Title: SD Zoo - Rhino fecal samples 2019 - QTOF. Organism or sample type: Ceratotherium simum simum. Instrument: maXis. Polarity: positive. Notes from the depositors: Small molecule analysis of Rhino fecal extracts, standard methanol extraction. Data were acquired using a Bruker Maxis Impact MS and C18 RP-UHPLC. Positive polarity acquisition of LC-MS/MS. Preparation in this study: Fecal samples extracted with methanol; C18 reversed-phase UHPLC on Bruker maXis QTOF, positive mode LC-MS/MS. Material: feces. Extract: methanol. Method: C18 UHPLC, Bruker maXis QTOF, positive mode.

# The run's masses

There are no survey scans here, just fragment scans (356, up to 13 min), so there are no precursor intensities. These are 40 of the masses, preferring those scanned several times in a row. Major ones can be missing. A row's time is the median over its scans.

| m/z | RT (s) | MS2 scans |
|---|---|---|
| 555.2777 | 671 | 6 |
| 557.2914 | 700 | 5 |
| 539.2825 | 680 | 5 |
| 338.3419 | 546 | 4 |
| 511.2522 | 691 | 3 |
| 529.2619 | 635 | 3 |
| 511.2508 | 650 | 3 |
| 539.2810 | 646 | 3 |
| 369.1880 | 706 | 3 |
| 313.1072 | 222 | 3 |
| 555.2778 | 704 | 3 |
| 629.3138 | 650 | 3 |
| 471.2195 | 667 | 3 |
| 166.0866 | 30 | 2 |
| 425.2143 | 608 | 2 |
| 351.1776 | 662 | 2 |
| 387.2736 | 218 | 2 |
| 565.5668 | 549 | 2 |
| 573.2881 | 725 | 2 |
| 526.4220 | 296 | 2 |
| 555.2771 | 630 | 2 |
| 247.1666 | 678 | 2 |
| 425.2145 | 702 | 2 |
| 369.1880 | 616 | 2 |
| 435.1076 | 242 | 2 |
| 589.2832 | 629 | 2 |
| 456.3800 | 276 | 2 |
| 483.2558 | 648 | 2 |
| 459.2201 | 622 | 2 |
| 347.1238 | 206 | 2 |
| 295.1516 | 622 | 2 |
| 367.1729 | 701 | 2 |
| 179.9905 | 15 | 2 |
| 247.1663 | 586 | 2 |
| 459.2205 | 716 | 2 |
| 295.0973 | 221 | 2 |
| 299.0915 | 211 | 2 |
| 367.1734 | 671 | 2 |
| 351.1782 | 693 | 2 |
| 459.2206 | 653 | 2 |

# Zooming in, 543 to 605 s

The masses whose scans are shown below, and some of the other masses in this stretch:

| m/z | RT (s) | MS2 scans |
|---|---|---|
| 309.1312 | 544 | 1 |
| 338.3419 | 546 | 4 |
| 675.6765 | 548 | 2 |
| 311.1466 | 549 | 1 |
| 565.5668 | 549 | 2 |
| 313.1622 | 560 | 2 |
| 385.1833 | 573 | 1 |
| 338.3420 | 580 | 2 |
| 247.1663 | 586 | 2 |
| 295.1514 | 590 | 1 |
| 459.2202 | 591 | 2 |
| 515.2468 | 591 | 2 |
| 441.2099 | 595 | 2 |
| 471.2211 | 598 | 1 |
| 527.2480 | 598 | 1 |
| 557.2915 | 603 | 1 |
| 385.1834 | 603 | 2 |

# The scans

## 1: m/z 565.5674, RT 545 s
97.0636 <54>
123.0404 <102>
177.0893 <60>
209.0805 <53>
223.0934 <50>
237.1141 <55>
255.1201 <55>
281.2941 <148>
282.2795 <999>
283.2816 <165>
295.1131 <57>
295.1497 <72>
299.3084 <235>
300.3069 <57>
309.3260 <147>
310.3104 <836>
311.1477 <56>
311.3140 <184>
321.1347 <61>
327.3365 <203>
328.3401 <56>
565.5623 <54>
[M+H]+ of C36H72N2O2; probably N-[2-(hexadecanoylamino)ethyl]octadecanamide, CCCCCCCCCCCCCCCCCC(=O)NCCNC(=O)CCCCCCCCCCCCCCC or a near isomer.
Peak formulas, by exact mass:
  m/z 97.0636 C6H9O+
  m/z 281.2941 C18H37N2+
  m/z 282.2795 C18H36NO+
  m/z 309.3260 C20H41N2+
  m/z 310.3104 C20H40NO+
  m/z 327.3365 C20H43N2O+
  m/z 565.5623 C36H73N2O2+ (precursor)

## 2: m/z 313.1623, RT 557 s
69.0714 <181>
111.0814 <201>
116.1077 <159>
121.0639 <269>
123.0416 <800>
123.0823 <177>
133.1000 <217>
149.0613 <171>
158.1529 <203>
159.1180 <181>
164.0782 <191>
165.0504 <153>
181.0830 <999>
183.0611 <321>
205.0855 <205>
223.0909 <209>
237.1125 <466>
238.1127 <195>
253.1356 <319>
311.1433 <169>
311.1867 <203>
Ion formula probably C14H26NaO6+. This scan alone may not settle the call.

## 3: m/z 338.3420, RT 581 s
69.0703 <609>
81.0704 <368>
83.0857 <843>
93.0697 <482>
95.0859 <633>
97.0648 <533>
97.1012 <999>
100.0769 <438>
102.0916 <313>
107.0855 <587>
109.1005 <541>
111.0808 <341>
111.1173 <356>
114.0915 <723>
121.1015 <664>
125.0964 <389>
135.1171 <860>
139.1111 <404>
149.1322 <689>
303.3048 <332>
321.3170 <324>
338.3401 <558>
C22H44NO+; most likely C22H43NO as [M+H]+. No structure assigned.
Peak formulas, by exact mass:
  m/z 69.0703 C5H9+
  m/z 81.0704 C6H9+
  m/z 83.0857 C6H11+
  m/z 93.0697 C7H9+
  m/z 95.0859 C7H11+
  m/z 97.0648 C6H9O+
  m/z 97.1012 C7H13+
  m/z 100.0769 C5H10NO+
  m/z 102.0916 C5H12NO+
  m/z 107.0855 C8H11+
  m/z 109.1005 C8H13+
  m/z 111.0808 C7H11O+
  m/z 111.1173 C8H15+
  m/z 114.0915 C6H12NO+
  m/z 121.1015 C9H13+
  m/z 125.0964 C8H13O+
  m/z 135.1171 C10H15+
  m/z 139.1111 C9H15O+
  m/z 149.1322 C11H17+
  m/z 303.3048 C22H39+
  m/z 321.3170 C22H41O+
  m/z 338.3401 C22H44NO+ (precursor)

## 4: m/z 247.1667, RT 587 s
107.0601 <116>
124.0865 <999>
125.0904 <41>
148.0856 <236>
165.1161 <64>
Ion formula probably C12H19N6+.
Peak formulas, by exact mass:
  m/z 107.0601 C6H7N2+
  m/z 124.0865 C6H10N3+

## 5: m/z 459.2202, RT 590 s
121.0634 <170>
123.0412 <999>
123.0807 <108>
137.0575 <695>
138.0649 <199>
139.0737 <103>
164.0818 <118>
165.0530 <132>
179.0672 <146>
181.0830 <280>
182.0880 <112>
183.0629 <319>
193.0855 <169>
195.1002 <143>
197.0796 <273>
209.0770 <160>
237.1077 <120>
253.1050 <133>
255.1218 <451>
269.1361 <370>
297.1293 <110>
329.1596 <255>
Ion formula probably C20H36NaO10+. Another ion of the same compound would help confirm this.
Peak formulas, by exact mass:
  m/z 123.0807 C8H11O+
  m/z 139.0737 C6H12NaO2+
  m/z 253.1050 C11H18NaO5+
  m/z 269.1361 C12H22NaO5+
  m/z 297.1293 C13H22NaO6+

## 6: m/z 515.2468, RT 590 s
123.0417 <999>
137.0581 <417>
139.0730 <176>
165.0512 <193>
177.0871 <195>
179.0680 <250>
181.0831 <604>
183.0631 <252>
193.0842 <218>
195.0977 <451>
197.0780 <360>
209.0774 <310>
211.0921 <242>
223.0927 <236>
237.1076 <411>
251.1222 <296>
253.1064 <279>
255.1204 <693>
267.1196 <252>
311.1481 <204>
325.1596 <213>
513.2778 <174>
Ion formula probably C23H40NaO11+. This scan alone may not settle the call.
Peak formulas, by exact mass:
  m/z 139.0730 C6H12NaO2+
  m/z 267.1196 C12H20NaO5+

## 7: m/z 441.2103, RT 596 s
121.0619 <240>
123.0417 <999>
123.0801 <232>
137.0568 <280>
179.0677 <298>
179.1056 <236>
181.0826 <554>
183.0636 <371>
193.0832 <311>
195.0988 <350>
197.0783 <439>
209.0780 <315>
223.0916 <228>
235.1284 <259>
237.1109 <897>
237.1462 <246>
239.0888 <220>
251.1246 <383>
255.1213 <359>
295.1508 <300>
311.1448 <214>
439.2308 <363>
C20H34NaO9+; most likely C20H34O9 as [M+Na]+. No structure assigned. This scan alone may not settle the call.
Peak formulas, by exact mass:
  m/z 123.0801 C8H11O+
  m/z 237.1462 C12H22NaO3+
  m/z 239.0888 C10H16NaO5+
  m/z 251.1246 C12H20NaO4+
  m/z 311.1448 C14H24NaO6+

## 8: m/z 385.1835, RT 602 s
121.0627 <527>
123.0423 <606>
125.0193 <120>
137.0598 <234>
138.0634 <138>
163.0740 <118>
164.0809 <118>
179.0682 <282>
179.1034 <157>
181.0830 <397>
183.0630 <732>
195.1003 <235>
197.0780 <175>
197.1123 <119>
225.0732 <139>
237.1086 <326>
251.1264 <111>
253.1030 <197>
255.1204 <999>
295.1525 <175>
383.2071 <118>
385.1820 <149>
Ion formula probably C17H30NaO8+.
Peak formulas, by exact mass:
  m/z 163.0740 C8H12NaO2+
  m/z 179.1034 C9H16NaO2+
  m/z 225.0732 C9H14NaO5+
  m/z 253.1030 C11H18NaO5+
  m/z 385.1820 C17H30NaO8+ (precursor)

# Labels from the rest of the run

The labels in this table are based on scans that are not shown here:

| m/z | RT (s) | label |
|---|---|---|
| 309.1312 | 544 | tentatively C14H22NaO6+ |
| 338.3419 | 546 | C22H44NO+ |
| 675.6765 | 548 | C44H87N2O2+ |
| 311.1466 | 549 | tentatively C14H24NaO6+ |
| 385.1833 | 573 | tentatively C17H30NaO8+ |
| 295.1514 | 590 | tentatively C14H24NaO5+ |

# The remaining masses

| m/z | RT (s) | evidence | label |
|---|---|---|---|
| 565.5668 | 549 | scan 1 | likely N-[2-(hexadecanoylamino)ethyl]octadecanamide or an isomer, C36H72N2O2 [M+H]+, usually a lab contaminant |
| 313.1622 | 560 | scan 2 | tentatively C14H26NaO6+ |
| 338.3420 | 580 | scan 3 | probably C22H43NO [M+H]+ |
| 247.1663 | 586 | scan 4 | tentatively C12H19N6+ |
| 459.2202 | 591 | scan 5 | tentatively C20H36NaO10+ |
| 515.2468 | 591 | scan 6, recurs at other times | tentatively C23H40NaO11+ (perhaps background, or a peak's tail) |
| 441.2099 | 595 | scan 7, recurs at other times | probably C20H34O9 [M+Na]+ (perhaps background, or a peak's tail) |
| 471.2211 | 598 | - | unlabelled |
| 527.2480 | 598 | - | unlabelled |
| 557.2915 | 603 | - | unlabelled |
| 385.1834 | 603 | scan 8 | tentatively C17H30NaO8+ |